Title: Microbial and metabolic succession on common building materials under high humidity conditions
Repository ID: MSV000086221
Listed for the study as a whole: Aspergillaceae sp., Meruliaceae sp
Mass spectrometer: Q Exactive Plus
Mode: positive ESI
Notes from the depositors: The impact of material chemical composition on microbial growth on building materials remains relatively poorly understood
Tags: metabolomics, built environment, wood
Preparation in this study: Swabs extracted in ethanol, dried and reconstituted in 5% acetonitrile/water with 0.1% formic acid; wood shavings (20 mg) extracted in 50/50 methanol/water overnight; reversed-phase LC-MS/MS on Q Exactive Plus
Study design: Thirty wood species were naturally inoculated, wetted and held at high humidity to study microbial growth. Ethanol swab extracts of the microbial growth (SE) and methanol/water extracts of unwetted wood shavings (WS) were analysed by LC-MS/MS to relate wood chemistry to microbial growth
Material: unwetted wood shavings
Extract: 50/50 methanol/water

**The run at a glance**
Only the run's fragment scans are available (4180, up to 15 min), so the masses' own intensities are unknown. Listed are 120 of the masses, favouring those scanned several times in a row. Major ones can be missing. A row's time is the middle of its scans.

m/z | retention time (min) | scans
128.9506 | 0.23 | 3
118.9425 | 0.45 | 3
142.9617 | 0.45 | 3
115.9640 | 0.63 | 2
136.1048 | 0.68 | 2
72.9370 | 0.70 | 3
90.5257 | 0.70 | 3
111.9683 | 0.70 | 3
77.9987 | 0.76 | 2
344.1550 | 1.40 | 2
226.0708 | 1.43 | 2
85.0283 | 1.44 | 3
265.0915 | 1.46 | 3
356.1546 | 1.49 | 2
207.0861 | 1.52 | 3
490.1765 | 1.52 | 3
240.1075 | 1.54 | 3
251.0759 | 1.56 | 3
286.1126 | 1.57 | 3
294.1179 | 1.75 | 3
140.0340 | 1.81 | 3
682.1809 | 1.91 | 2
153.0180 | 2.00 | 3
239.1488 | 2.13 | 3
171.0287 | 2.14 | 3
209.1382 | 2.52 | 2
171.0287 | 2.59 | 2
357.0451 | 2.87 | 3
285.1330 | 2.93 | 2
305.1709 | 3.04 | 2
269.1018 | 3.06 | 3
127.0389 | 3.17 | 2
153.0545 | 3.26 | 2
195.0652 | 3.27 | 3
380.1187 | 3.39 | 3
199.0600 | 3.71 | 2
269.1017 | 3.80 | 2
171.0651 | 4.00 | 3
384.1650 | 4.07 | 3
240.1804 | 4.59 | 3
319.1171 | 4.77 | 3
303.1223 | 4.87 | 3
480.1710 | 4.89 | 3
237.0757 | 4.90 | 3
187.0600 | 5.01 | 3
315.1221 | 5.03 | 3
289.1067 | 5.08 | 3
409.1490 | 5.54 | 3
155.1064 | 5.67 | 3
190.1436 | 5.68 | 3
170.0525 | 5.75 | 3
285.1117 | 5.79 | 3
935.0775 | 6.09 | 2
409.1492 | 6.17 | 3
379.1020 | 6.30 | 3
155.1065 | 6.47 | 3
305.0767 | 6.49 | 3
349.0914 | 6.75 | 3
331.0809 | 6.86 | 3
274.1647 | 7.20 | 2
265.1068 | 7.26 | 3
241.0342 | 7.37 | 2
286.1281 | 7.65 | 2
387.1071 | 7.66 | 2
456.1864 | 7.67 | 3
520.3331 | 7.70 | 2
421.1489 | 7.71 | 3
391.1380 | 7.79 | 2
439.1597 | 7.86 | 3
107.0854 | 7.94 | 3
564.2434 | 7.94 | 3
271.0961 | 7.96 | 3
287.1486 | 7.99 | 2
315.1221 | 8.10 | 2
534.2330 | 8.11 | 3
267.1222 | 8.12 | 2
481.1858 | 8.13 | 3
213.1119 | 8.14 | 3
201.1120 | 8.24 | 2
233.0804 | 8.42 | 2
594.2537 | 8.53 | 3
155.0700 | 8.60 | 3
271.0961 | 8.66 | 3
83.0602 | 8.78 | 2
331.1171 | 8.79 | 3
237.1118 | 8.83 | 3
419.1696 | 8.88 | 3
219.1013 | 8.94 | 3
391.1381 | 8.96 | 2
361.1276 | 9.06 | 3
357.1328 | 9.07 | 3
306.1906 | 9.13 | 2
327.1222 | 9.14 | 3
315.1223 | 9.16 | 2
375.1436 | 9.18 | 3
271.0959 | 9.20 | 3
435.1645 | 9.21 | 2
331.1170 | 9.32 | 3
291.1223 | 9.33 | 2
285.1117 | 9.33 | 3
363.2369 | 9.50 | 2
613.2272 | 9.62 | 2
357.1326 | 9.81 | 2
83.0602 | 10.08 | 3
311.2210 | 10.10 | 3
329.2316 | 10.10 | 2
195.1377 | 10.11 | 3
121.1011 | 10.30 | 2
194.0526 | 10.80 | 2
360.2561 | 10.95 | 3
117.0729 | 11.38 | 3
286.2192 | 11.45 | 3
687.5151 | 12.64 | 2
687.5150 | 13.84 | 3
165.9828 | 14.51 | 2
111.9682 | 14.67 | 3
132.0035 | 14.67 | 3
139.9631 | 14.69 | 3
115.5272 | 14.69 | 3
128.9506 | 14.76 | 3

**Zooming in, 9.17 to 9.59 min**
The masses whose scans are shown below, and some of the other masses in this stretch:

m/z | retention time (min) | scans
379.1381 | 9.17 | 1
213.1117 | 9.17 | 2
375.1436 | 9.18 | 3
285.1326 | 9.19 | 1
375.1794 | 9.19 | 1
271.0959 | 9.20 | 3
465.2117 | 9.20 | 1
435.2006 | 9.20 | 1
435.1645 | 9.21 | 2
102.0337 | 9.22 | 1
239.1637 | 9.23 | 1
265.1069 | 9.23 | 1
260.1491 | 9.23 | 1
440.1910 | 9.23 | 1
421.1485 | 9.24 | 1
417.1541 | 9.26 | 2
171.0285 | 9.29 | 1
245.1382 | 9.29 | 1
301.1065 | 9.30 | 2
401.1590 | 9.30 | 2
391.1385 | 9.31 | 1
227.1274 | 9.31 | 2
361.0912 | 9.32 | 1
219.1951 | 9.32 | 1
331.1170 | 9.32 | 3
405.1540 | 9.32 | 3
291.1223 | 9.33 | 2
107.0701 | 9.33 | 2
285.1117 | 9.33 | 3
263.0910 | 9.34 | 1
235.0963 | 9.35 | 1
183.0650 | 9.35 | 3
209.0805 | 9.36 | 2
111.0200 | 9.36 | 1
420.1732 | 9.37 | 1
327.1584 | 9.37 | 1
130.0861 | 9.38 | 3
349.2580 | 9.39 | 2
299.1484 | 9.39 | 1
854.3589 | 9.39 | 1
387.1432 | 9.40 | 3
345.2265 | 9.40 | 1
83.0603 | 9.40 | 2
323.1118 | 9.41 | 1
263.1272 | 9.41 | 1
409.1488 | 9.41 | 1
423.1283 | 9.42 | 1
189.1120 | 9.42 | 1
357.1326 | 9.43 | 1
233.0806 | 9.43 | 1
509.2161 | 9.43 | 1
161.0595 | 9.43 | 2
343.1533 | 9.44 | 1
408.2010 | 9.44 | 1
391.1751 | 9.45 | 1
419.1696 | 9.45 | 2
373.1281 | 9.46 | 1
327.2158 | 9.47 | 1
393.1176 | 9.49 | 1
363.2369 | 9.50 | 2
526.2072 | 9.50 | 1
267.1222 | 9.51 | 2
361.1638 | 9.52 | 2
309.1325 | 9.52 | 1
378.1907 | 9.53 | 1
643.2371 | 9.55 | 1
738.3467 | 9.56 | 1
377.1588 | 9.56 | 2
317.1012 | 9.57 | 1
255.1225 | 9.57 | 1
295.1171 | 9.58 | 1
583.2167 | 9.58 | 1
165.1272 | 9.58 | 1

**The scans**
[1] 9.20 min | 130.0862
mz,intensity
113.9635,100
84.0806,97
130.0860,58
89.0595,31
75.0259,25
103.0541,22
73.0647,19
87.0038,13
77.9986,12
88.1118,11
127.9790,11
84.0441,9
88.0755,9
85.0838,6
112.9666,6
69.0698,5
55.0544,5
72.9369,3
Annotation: Ion formula C6H12NO2+; adduct and structure open.

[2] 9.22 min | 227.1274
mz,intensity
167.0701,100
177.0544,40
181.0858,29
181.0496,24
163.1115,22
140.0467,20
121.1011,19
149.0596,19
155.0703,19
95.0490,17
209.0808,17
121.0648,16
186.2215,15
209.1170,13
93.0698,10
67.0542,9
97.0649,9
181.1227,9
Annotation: C12H19O4+; most likely C12H18O4 as [M+H]+. No structure assigned. Estimated probability 0.97.
Fragment ions:
  67.0542 = C5H7+
  93.0698 = C7H9+
  95.0490 = C6H7O+
  97.0649 = C6H9O+
  121.0648 = C8H9O+
  121.1011 = C9H13+
  140.0467 = C7H8O3+•
  149.0596 = C9H9O2+
  155.0703 = C8H11O3+ loss of C4H8O
  163.1115 = C11H15O+ loss of CH2O2 + H2O
  167.0701 = C9H11O3+ loss of C3H8O
  181.0858 = C10H13O3+ loss of C2H6O
  181.1227 = C11H17O2+ loss of CH2O2
  209.1170 = C12H17O3+ loss of H2O

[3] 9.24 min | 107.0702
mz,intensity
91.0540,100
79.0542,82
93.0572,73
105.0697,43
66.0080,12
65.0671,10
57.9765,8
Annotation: Ion formula C4H11O3+; adduct and structure open. This scan alone may not settle the call. Some main peaks are unassigned, so the spectrum may be mixed.

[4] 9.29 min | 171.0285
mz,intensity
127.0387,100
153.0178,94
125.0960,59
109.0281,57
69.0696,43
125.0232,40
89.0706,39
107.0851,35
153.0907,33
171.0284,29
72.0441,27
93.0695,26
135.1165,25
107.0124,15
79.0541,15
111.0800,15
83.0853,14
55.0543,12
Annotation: [M+H]+ of C7H6O5; a weak lead is Gallic acid, O=C(O)c1cc(O)c(O)c(O)c1 or something close to it.

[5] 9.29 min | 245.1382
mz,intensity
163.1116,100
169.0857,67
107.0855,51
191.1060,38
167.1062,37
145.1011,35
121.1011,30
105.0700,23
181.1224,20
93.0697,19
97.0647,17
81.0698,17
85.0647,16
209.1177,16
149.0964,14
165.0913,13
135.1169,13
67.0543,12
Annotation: C12H21O5+; most likely C12H20O5 as [M+H]+. No structure assigned. Estimated probability 0.92.
Fragment ions:
  67.0543 = C5H7+
  81.0698 = C6H9+
  85.0647 = C5H9O+
  93.0697 = C7H9+
  97.0647 = C6H9O+
  105.0700 = C8H9+
  107.0855 = C8H11+
  121.1011 = C9H13+
  135.1169 = C10H15+
  145.1011 = C11H13+
  149.0964 = C10H13O+
  163.1116 = C11H15O+
  165.0913 = C10H13O2+
  167.1062 = C10H15O2+ loss of C2H6O3
  169.0857 = C9H13O3+ loss of C3H8O2
  181.1224 = C11H17O2+ loss of CH2O2 + H2O
  191.1060 = C12H15O2+ loss of 3 H2O
  209.1177 = C12H17O3+ loss of 2 H2O

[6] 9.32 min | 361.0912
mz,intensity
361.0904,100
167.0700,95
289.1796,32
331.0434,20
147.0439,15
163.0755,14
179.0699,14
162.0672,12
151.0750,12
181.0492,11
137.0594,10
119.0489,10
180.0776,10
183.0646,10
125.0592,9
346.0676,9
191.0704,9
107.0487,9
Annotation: C18H17O8+; most likely C18H16O8 as [M+H]+. No structure assigned. Estimated probability 0.82.
Fragment ions:
  107.0487 = C7H7O+
  119.0489 = C8H7O+
  125.0592 = C7H9O2+
  137.0594 = C8H9O2+
  147.0439 = C9H7O2+
  151.0750 = C9H11O2+
  162.0672 = C10H10O2+•
  163.0755 = C10H11O2+
  167.0700 = C9H11O3+
  179.0699 = C10H11O3+
  180.0776 = C10H12O3+•
  181.0492 = C9H9O4+
  183.0646 = C9H11O4+
  191.0704 = C11H11O3+
  331.0434 = C16H11O8+ loss of C2H6
  361.0904 = precursor

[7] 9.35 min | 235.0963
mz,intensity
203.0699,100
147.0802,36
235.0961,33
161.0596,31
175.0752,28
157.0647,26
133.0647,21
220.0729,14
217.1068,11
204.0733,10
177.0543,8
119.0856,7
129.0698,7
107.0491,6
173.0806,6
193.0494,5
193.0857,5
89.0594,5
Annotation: C13H15O4+; most likely C13H14O4 as [M+H]+. No structure assigned. Estimated probability 0.90.
Fragment ions:
  89.0594 = C4H9O2+
  107.0491 = C7H7O+
  119.0856 = C9H11+
  129.0698 = C10H9+
  133.0647 = C9H9O+
  147.0802 = C10H11O+ loss of C3H4O3
  157.0647 = C11H9O+ loss of C2H6O3
  161.0596 = C10H9O2+ loss of C3H6O2
  175.0752 = C11H11O2+ loss of C2H4O2
  177.0543 = C10H9O3+ loss of C3H6O
  193.0494 = C10H9O4+ loss of C3H6
  193.0857 = C11H13O3+ loss of C2H2O
  203.0699 = C12H11O3+ loss of CH4O
  220.0729 = C12H12O4+•
  235.0961 = precursor

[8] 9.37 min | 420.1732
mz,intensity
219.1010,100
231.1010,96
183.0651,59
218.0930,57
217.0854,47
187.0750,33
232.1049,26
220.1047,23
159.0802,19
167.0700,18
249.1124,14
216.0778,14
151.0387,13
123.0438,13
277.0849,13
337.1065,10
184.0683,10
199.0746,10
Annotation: Ion formula C22H27O8+; adduct and structure open. The selected precursor is its M+1 isotope peak. Estimated probability 0.91.

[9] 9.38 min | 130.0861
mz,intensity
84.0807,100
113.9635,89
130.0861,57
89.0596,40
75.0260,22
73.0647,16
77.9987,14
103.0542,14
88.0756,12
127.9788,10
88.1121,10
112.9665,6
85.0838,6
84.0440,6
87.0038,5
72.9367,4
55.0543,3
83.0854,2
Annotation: Ion formula C6H12NO2+; adduct and structure open. Estimated probability 0.99.
Fragment ions:
  73.0647 = C4H9O+ loss of C2H3NO
  84.0440 = C4H6NO+ loss of C2H6O
  84.0807 = C5H10N+ loss of CH2O2
  88.0756 = C4H10NO+ loss of C2H2O
  89.0596 = C4H9O2+ loss of C2H3N
  130.0861 = precursor

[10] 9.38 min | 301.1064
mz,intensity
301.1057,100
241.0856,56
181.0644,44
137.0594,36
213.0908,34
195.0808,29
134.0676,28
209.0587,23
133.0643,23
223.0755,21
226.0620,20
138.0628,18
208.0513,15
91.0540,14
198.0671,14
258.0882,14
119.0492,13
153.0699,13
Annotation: C17H17O5+; most likely C17H16O5 as [M+H]+. No structure assigned. Estimated probability 0.92.
Fragment ions:
  91.0540 = C7H7+
  119.0492 = C8H7O+
  133.0643 = C9H9O+
  137.0594 = C8H9O2+
  153.0699 = C12H9+
  181.0644 = C13H9O+
  195.0808 = C14H11O+
  198.0671 = C13H10O2+•
  208.0513 = C14H8O2+•
  209.0587 = C14H9O2+ loss of C3H8O3
  213.0908 = C14H13O2+ loss of C3H4O3
  223.0755 = C15H11O2+ loss of C2H6O3
  226.0620 = C14H10O3+•
  241.0856 = C15H13O3+ loss of C2H4O2
  258.0882 = C15H14O4+•
  301.1057 = precursor

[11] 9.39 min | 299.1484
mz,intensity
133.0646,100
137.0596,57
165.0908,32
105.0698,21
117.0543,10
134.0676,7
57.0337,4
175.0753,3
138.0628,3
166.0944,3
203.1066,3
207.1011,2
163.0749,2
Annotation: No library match. Formula candidates: C15H23O6+ 0.87. Top candidate: [M+H]+ of C15H22O6. If C15H23O6+: fragment formulas: 165.0908 C10H13O2+, 137.0596 C8H9O2+, 133.0646 C9H9O+, 117.0543 C5H9O3+, 105.0698 C8H9+, 57.0337 C3H5O+.

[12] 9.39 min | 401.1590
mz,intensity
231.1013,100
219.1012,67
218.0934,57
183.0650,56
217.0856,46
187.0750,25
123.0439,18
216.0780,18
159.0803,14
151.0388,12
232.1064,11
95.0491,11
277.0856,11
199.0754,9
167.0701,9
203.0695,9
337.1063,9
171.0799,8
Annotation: Ion formula C22H25O7+; adduct and structure open. Estimated probability 1.00.
Fragment ions:
  95.0491 = C6H7O+
  123.0439 = C7H7O2+
  151.0388 = C8H7O3+
  159.0803 = C11H11O+
  167.0701 = C9H11O3+
  171.0799 = C12H11O+
  183.0650 = C9H11O4+
  187.0750 = C12H11O2+
  199.0754 = C13H11O2+
  203.0695 = C12H11O3+
  216.0780 = C13H12O3+•
  217.0856 = C13H13O3+
  218.0934 = C13H14O3+•
  219.1012 = C13H15O3+
  231.1013 = C14H15O3+
  337.1063 = C20H17O5+

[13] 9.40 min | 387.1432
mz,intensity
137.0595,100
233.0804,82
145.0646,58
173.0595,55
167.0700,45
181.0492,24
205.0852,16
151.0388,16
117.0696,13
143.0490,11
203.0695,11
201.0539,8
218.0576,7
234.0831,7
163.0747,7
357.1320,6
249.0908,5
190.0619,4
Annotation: Ion formula C21H23O7+; adduct and structure open. Estimated probability 1.00.
Fragment ions:
  117.0696 = C9H9+
  137.0595 = C8H9O2+
  143.0490 = C10H7O+
  145.0646 = C10H9O+
  151.0388 = C8H7O3+
  163.0747 = C10H11O2+
  167.0700 = C9H11O3+
  173.0595 = C11H9O2+
  181.0492 = C9H9O4+
  201.0539 = C12H9O3+
  203.0695 = C12H11O3+
  205.0852 = C12H13O3+
  233.0804 = C13H13O4+
  249.0908 = C17H13O2+
  357.1320 = C20H21O6+ loss of CH2O

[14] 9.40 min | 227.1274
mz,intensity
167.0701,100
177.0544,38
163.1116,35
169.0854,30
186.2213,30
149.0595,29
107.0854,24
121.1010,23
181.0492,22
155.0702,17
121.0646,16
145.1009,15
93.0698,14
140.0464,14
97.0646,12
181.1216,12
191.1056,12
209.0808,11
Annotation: Comes out with scan 5, and together they fit one molecule, C12H20O5, as [M+H]+ there and [M+H-H2O]+ here. So this ion is probably C12H19O4+.
Fragment ions:
  93.0698 = C7H9+
  97.0646 = C6H9O+
  107.0854 = C8H11+
  121.0646 = C8H9O+
  121.1010 = C9H13+
  140.0464 = C7H8O3+•
  145.1009 = C11H13+
  149.0595 = C9H9O2+
  155.0702 = C8H11O3+ loss of C4H8O
  163.1116 = C11H15O+ loss of CH2O2 + H2O
  167.0701 = C9H11O3+ loss of C3H8O
  169.0854 = C9H13O3+ loss of C3H6O
  181.1216 = C11H17O2+ loss of CH2O2
  191.1056 = C12H15O2+ loss of 2 H2O

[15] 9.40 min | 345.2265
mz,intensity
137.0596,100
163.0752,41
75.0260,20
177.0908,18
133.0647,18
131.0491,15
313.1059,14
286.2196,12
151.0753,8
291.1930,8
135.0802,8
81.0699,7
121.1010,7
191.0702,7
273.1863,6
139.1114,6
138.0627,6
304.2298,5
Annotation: Ion formula probably C18H33O6+. This spectrum alone may not be enough to confirm it. Estimated probability 0.62.
Ranked candidates for C18H32O6 [M+H]+:
  O=C(O)CCCCCCCCCCCOC(=O)CCCCC(=O)O (in silico), p=10%
  something else, p=90%
Fragment ions:
  81.0699 = C6H9+
  121.1010 = C9H13+
  131.0491 = C9H7O+
  133.0647 = C9H9O+
  135.0802 = C9H11O+
  137.0596 = C8H9O2+
  139.1114 = C9H15O+
  151.0753 = C9H11O2+
  163.0752 = C10H11O2+
  177.0908 = C11H13O2+

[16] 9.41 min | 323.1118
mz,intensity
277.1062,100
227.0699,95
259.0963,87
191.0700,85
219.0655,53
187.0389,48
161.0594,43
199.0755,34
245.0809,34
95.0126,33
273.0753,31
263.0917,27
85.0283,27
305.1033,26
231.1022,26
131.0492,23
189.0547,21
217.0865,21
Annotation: Ion formula C16H19O7+; adduct and structure open. Estimated probability 0.99.
Fragment ions:
  85.0283 = C4H5O2+
  95.0126 = C5H3O2+
  131.0492 = C9H7O+
  161.0594 = C10H9O2+
  187.0389 = C11H7O3+
  189.0547 = C11H9O3+
  191.0700 = C11H11O3+
  199.0755 = C13H11O2+
  217.0865 = C13H13O3+
  219.0655 = C12H11O4+
  227.0699 = C14H11O3+
  231.1022 = C14H15O3+ loss of C2H4O4
  245.0809 = C14H13O4+ loss of C2H6O3
  259.0963 = C15H15O4+ loss of CH2O2 + H2O
  263.0917 = C14H15O5+ loss of C2H4O2
  273.0753 = C15H13O5+
  277.1062 = C15H17O5+ loss of CH2O2

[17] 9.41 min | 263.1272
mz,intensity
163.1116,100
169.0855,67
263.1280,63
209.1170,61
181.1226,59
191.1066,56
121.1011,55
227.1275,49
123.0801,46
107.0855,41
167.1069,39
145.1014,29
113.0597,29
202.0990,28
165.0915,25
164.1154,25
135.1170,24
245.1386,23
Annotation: C15H19O4+; most likely C15H18O4 as [M+H]+. No structure assigned. Estimated probability 0.84.
Fragment ions:
  107.0855 = C8H11+
  113.0597 = C6H9O2+
  121.1011 = C9H13+
  123.0801 = C8H11O+
  135.1170 = C10H15+
  145.1014 = C11H13+
  163.1116 = C11H15O+
  165.0915 = C10H13O2+ loss of C5H6O2
  167.1069 = C10H15O2+ loss of C5H4O2
  169.0855 = C9H13O3+ loss of C6H6O
  181.1226 = C11H17O2+ loss of C4H2O2
  191.1066 = C12H15O2+ loss of C3H4O2
  202.0990 = C13H14O2+•
  209.1170 = C12H17O3+ loss of C3H2O
  263.1280 = precursor

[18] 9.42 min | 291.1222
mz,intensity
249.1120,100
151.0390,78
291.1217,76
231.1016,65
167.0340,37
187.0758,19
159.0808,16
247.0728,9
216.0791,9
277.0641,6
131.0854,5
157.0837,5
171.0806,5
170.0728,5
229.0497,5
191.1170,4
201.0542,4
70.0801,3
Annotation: Ion formula probably C16H19O5+. Estimated probability 0.81.
Fragment ions:
  131.0854 = C10H11+
  151.0390 = C8H7O3+
  159.0808 = C11H11O+
  167.0340 = C8H7O4+
  171.0806 = C12H11O+
  187.0758 = C12H11O2+
  229.0497 = C13H9O4+
  231.1016 = C14H15O3+ loss of C2H4O2
  249.1120 = C14H17O4+ loss of C2H2O
  291.1217 = precursor

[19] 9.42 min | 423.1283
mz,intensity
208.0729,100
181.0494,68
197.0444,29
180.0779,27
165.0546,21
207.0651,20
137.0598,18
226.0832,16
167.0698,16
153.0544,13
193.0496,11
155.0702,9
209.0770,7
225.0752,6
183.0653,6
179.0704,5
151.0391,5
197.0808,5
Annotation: C20H23O10+; most likely C20H22O10 as [M+H]+. No structure assigned. Estimated probability 0.98.
Ranked candidates for C20H22O10 [M+H]+:
  COc1cc(C(=O)C(CO)Oc2c(OC)cc(C(=O)O)cc2OC)cc(OC)c1O, p=47%
  something else, p=53%
Fragment ions:
  137.0598 = C8H9O2+
  151.0391 = C8H7O3+
  153.0544 = C8H9O3+
  155.0702 = C8H11O3+
  165.0546 = C9H9O3+
  167.0698 = C9H11O3+
  179.0704 = C10H11O3+
  180.0779 = C10H12O3+•
  181.0494 = C9H9O4+
  183.0653 = C9H11O4+
  193.0496 = C10H9O4+
  197.0444 = C9H9O5+
  197.0808 = C10H13O4+
  207.0651 = C11H11O4+
  208.0729 = C11H12O4+•
  225.0752 = C11H13O5+
  226.0832 = C11H14O5+•

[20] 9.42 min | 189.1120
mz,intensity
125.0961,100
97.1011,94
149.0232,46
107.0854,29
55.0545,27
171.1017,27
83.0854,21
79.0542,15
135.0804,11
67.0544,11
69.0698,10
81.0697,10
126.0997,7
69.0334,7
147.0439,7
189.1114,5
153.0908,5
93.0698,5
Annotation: Neutral formula C9H16O4 ([M+H]+); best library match Azelaic acid, SMILES OC(=O)CCCCCCCC(=O)O. Isomers are not excluded. (Lipids and lipid-like molecules > Fatty Acyls).
Fragment ions:
  55.0545 = C4H7+
  67.0544 = C5H7+
  69.0334 = C4H5O+
  69.0698 = C5H9+
  79.0542 = C6H7+
  81.0697 = C6H9+
  83.0854 = C6H11+
  93.0698 = C7H9+
  97.1011 = C7H13+ loss of C2H4O4
  107.0854 = C8H11+
  125.0961 = C8H13O+ loss of CH2O2 + H2O
  135.0804 = C9H11O+ loss of 3 H2O
  153.0908 = C9H13O2+ loss of 2 H2O
  171.1017 = C9H15O3+ loss of H2O
  189.1114 = precursor

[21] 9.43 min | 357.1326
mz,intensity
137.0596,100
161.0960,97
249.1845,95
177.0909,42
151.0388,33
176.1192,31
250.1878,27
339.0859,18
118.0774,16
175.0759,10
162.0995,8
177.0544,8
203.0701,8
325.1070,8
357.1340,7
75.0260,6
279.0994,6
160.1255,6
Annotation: Ion formula C20H21O6+; adduct and structure open. Estimated probability 0.94.
Ranked candidates:
  Pluviatilol, COc1cc(C2OCC3C(c4ccc5c(c4)OCO5)OCC23)ccc1O as [M+H]+, p=8%
  6-hydroxypinoresinol, COc1cc(C2OCC3C2COC3(O)c2ccc(O)c(OC)c2)ccc1O as [M+H-H2O]+, p=4%
  Balanophonin, COc1cc(C2Oc3c(OC)cc(C=CC=O)cc3C2CO)ccc1O as [M+H]+, p=4%
  something else, p=84%
Fragment ions:
  118.0774 = C9H10+•
  137.0596 = C8H9O2+
  151.0388 = C8H7O3+
  161.0960 = C11H13O+
  175.0759 = C11H11O2+
  176.1192 = C12H16O+•
  177.0544 = C10H9O3+
  177.0909 = C11H13O2+
  203.0701 = C12H11O3+
  325.1070 = C19H17O5+ loss of CH4O
  357.1340 = precursor

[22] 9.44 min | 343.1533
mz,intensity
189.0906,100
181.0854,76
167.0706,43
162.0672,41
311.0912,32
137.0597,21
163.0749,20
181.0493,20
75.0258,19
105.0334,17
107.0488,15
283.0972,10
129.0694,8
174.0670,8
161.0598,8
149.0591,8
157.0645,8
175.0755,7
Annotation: Ion formula C20H23O5+; adduct and structure open. Estimated probability 1.00.
Fragment ions:
  105.0334 = C7H5O+
  107.0488 = C7H7O+
  129.0694 = C10H9+
  137.0597 = C8H9O2+
  149.0591 = C9H9O2+
  157.0645 = C11H9O+
  161.0598 = C10H9O2+
  162.0672 = C10H10O2+•
  163.0749 = C10H11O2+
  167.0706 = C9H11O3+
  175.0755 = C11H11O2+
  181.0493 = C9H9O4+
  181.0854 = C10H13O3+
  189.0906 = C12H13O2+
  283.0972 = C17H15O4+ loss of C3H8O

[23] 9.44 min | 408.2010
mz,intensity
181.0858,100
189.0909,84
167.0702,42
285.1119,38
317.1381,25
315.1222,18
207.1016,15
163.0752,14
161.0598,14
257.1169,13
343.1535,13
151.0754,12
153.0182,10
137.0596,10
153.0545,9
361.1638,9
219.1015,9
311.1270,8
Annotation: C21H30NO7+; most likely C21H26O7 as [M+NH4]+. No structure assigned. Estimated probability 0.96.
Fragment ions:
  137.0596 = C8H9O2+
  151.0754 = C9H11O2+
  153.0182 = C7H5O4+
  153.0545 = C8H9O3+
  161.0598 = C10H9O2+
  163.0752 = C10H11O2+
  167.0702 = C9H11O3+
  181.0858 = C10H13O3+
  189.0909 = C12H13O2+
  207.1016 = C12H15O3+
  219.1015 = C13H15O3+
  257.1169 = C16H17O3+
  311.1270 = C19H19O4+
  315.1222 = C18H19O5+
  317.1381 = C18H21O5+ loss of C3H9NO2
  343.1535 = C20H23O5+
  361.1638 = C20H25O6+ loss of CH5NO

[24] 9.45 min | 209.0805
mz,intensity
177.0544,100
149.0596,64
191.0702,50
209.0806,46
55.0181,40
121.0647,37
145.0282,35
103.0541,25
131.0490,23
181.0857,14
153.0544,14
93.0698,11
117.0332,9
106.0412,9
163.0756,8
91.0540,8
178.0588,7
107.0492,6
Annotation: Sinapaldehyde, C11H12O4, [M+H]+, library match (level 2). SMILES COc1cc(C=CC=O)cc(OC)c1O Regioisomers cannot be ruled out by MS2. Belongs to Phenols.
Fragment ions:
  55.0181 = C3H3O+
  91.0540 = C7H7+ benzyl/tropylium
  93.0698 = C7H9+
  103.0541 = C8H7+
  107.0492 = C7H7O+
  117.0332 = C8H5O+ loss of C3H8O3
  121.0647 = C8H9O+ loss of C3H4O3
  131.0490 = C9H7O+ loss of C2H6O3
  145.0282 = C9H5O2+
  149.0596 = C9H9O2+ loss of C2H4O2
  153.0544 = C8H9O3+ loss of C3H4O
  177.0544 = C10H9O3+ feruloyl acylium
  191.0702 = C11H11O3+ loss of H2O
  209.0806 = precursor

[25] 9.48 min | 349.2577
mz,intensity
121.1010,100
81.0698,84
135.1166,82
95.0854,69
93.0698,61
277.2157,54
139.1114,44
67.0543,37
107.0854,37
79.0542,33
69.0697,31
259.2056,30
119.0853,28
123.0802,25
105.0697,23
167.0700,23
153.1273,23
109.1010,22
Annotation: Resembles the [M+H]+ spectrum of FA 18:1;O2 (m/z 315.2530); the precursor differs by +H2O2. Formula C18H36O6, [M+H]+. The formula is firmer than the structure.
Fragment ions:
  67.0543 = C5H7+
  69.0697 = C5H9+
  79.0542 = C6H7+
  81.0698 = C6H9+
  93.0698 = C7H9+
  95.0854 = C7H11+
  105.0697 = C8H9+
  107.0854 = C8H11+
  109.1010 = C8H13+
  119.0853 = C9H11+
  121.1010 = C9H13+
  135.1166 = C10H15+
  139.1114 = C9H15O+
  153.1273 = C10H17O+

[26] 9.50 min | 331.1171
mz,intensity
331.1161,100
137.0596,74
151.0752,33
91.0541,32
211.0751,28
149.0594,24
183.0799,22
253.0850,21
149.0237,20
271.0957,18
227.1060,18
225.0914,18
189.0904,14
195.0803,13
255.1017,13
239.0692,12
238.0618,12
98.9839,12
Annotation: C18H19O6+; most likely C18H18O6 as [M+H]+. No structure assigned. Estimated probability 0.72.
Fragment ions:
  91.0541 = C7H7+
  137.0596 = C8H9O2+
  149.0237 = C8H5O3+
  149.0594 = C9H9O2+
  151.0752 = C9H11O2+
  183.0799 = C13H11O+
  189.0904 = C12H13O2+
  195.0803 = C14H11O+
  211.0751 = C14H11O2+
  225.0914 = C15H13O2+
  227.1060 = C15H15O2+
  238.0618 = C15H10O3+•
  239.0692 = C15H11O3+ loss of C3H8O3
  253.0850 = C16H13O3+ loss of C2H6O3
  255.1017 = C16H15O3+ loss of C2H4O3
  271.0957 = C16H15O4+ loss of C2H4O2
  331.1161 = precursor

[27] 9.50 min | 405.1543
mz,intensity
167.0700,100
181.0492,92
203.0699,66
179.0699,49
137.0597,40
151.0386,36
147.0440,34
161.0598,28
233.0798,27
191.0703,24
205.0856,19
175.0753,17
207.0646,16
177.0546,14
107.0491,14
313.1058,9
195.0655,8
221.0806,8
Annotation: C21H25O8+; most likely C21H24O8 as [M+H]+. No structure assigned. Estimated probability 0.75.
Ranked candidates for C21H24O8 [M+H]+:
  COc1cc(C=CCO)ccc1OC(CO)C(=O)c1cc(OC)c(O)c(OC)c1 (in silico), p=10%
  Nitidanin, COc1cc(C2Oc3cc(C=CCO)cc(OC)c3OC2CO)cc(OC)c1O, p=7%
  COc1cc(O)cc(C2OCC3(O)C(c4cc(OC)c(O)c(OC)c4)OCC23)c1, p=5%
  something else, p=78%
Fragment ions:
  107.0491 = C7H7O+
  137.0597 = C8H9O2+
  147.0440 = C9H7O2+
  151.0386 = C8H7O3+
  161.0598 = C10H9O2+
  167.0700 = C9H11O3+
  175.0753 = C11H11O2+
  177.0546 = C10H9O3+
  179.0699 = C10H11O3+
  181.0492 = C9H9O4+
  191.0703 = C11H11O3+
  195.0655 = C10H11O4+
  203.0699 = C12H11O3+
  205.0856 = C12H13O3+
  207.0646 = C11H11O4+
  221.0806 = C12H13O4+
  233.0798 = C13H13O4+
  313.1058 = C18H17O5+ loss of C3H8O3

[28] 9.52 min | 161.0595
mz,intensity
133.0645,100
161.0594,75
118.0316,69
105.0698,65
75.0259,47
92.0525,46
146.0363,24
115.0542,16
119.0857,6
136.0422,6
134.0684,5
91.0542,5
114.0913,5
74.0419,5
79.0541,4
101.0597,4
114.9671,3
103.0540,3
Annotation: Ion formula C10H9O2+; adduct and structure open. Possibly formed in the source. Estimated probability 1.00.
Fragment ions:
  79.0541 = C6H7+ loss of C4H2O2
  91.0542 = C7H7+ loss of C3H2O2
  105.0698 = C8H9+ loss of C2O2
  115.0542 = C9H7+ loss of CH2O2
  133.0645 = C9H9O+ loss of CO
  146.0363 = C9H6O2+•
  161.0594 = precursor

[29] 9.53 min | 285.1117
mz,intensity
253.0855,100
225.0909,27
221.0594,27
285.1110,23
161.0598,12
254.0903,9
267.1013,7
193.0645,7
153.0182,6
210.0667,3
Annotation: Ion formula C17H17O4+; adduct and structure open. Possibly formed in the source. Estimated probability 1.00.
Fragment ions:
  153.0182 = C7H5O4+
  161.0598 = C10H9O2+
  193.0645 = C14H9O+ loss of C3H8O3
  221.0594 = C15H9O2+
  225.0909 = C15H13O2+ loss of C2H4O2
  253.0855 = C16H13O3+ loss of CH4O
  267.1013 = C17H15O3+ loss of H2O
  285.1110 = precursor

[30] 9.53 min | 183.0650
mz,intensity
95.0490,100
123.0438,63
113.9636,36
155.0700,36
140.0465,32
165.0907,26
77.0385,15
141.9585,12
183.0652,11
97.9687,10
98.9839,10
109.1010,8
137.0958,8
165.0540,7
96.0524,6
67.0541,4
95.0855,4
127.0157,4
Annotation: C9H11O4+; most likely C9H10O4 as [M+H]+. No structure assigned. Estimated probability 0.98.
Ranked candidates for C9H10O4 [M+H]+:
  Syringaldehyde, COc1cc(C=O)cc(OC)c1O, p=19%
  something else, p=81%
Fragment ions:
  67.0541 = C5H7+
  77.0385 = C6H5+
  95.0490 = C6H7O+ loss of C3H4O3
  95.0855 = C7H11+ loss of C2O4
  123.0438 = C7H7O2+ loss of C2H4O2
  140.0465 = C7H8O3+•
  155.0700 = C8H11O3+ loss of CO
  165.0540 = C9H9O3+ loss of H2O
  183.0652 = precursor

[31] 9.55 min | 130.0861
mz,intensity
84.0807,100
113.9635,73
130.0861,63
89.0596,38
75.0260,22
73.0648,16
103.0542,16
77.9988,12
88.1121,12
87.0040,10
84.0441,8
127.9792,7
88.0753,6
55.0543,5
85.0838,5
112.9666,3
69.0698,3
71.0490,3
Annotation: Ion formula C6H12NO2+; adduct and structure open. Estimated probability 0.99.
Fragment ions:
  55.0543 = C4H7+ loss of C2H5NO2
  73.0648 = C4H9O+ loss of C2H3NO
  84.0441 = C4H6NO+ loss of C2H6O
  84.0807 = C5H10N+ loss of CH2O2
  88.0753 = C4H10NO+ loss of C2H2O
  89.0596 = C4H9O2+ loss of C2H3N
  130.0861 = precursor

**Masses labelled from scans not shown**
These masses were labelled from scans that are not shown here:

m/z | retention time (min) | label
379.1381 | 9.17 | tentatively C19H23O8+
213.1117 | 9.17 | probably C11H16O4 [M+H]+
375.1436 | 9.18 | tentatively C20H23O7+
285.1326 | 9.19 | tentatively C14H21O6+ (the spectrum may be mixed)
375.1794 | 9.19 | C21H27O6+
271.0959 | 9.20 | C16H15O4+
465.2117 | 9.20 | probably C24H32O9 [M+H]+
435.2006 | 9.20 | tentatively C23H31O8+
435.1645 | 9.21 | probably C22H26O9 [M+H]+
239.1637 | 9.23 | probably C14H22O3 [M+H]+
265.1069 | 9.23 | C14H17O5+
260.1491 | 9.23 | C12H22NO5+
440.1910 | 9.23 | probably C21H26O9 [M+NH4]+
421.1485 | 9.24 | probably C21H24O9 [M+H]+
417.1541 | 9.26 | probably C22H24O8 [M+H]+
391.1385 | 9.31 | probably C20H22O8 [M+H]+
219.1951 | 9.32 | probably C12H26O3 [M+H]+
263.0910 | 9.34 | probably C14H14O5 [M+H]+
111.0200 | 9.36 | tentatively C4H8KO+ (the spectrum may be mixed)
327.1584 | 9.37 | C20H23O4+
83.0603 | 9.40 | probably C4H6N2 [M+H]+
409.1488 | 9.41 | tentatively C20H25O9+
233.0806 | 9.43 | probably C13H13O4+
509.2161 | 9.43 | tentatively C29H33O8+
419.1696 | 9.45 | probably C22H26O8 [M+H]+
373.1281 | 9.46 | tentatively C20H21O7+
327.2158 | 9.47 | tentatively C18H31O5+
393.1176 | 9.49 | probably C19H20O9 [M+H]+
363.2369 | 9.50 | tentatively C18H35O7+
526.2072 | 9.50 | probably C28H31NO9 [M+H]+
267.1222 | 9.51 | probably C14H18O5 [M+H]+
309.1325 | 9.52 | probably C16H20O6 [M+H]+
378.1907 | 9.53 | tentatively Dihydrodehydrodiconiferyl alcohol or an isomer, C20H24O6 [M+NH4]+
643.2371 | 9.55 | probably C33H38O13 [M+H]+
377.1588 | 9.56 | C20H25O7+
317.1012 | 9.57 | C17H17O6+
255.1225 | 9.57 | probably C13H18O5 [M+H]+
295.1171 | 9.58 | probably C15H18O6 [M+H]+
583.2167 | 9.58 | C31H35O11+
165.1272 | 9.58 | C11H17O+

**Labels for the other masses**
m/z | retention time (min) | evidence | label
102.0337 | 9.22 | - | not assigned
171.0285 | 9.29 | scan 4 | tentatively Gallic acid or an isomer, C7H6O5 [M+H]+
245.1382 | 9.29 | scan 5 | probably C12H20O5 [M+H]+
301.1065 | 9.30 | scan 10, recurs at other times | probably C17H16O5 [M+H]+ (perhaps background, or a peak's tail)
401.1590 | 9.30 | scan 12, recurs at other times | C22H25O7+ (perhaps background, or a peak's tail)
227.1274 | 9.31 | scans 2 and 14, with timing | probably [M+H-H2O]+ of the molecule that gives 245.1382 (C12H20O5)
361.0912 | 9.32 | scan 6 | probably C18H16O8 [M+H]+
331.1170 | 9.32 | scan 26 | probably C18H18O6 [M+H]+
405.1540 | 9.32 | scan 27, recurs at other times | probably C21H24O8 [M+H]+ (perhaps background, or a peak's tail)
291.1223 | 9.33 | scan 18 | tentatively C16H19O5+
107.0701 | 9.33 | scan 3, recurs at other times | probably C4H11O3+ (the spectrum may be mixed) (perhaps background, or a peak's tail)
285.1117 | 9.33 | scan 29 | C17H17O4+
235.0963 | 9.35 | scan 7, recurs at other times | probably C13H14O4 [M+H]+ (perhaps background, or a peak's tail)
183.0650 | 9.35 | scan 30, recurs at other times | probably C9H10O4 [M+H]+ (perhaps background, or a peak's tail)
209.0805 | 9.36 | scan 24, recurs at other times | putatively Sinapaldehyde, C11H12O4 [M+H]+ (perhaps background, or a peak's tail)
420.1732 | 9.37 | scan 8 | perhaps an isotope peak of C22H27O8+
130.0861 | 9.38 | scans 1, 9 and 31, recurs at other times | probably C6H12NO2+ (perhaps background, or a peak's tail)
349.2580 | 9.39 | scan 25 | probably C18H36O6 [M+H]+
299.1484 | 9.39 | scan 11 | not assigned
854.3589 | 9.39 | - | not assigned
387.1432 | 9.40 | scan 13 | C21H23O7+
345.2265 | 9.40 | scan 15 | tentatively C18H33O6+
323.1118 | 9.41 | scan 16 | C16H19O7+
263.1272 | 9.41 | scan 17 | probably C15H18O4 [M+H]+
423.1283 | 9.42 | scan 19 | probably C20H22O10 [M+H]+
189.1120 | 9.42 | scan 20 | putatively Azelaic acid, C9H16O4 [M+H]+
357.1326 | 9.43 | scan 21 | C20H21O6+
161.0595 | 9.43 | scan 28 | C10H9O2+
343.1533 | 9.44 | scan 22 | C20H23O5+
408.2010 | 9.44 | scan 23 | probably C21H26O7 [M+NH4]+
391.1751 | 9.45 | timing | probably [M+H]+ of the molecule that gives 408.2010 (C21H26O7)
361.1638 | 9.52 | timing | probably [M+H]+ of the molecule that gives 378.1907 (tentatively Dihydrodehydrodiconiferyl alcohol or an isomer)
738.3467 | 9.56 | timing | probably [2M+NH4]+ of the molecule that gives 378.1907 (tentatively Dihydrodehydrodiconiferyl alcohol or an isomer)

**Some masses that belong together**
- At 9.29 min, 2 masses probably come from one molecule, C12H20O5: 245.1382 [M+H]+ and 227.1274 [M+H-H2O]+.
- At 9.44 min, 2 masses probably come from one molecule, C21H26O7: 408.2010 [M+NH4]+ and 391.1751 [M+H]+.
- At 9.53 min, 3 masses probably come from one molecule, tentatively Dihydrodehydrodiconiferyl alcohol or an isomer (C20H24O6): 378.1907 [M+NH4]+, 361.1638 [M+H]+ and 738.3467 [2M+NH4]+.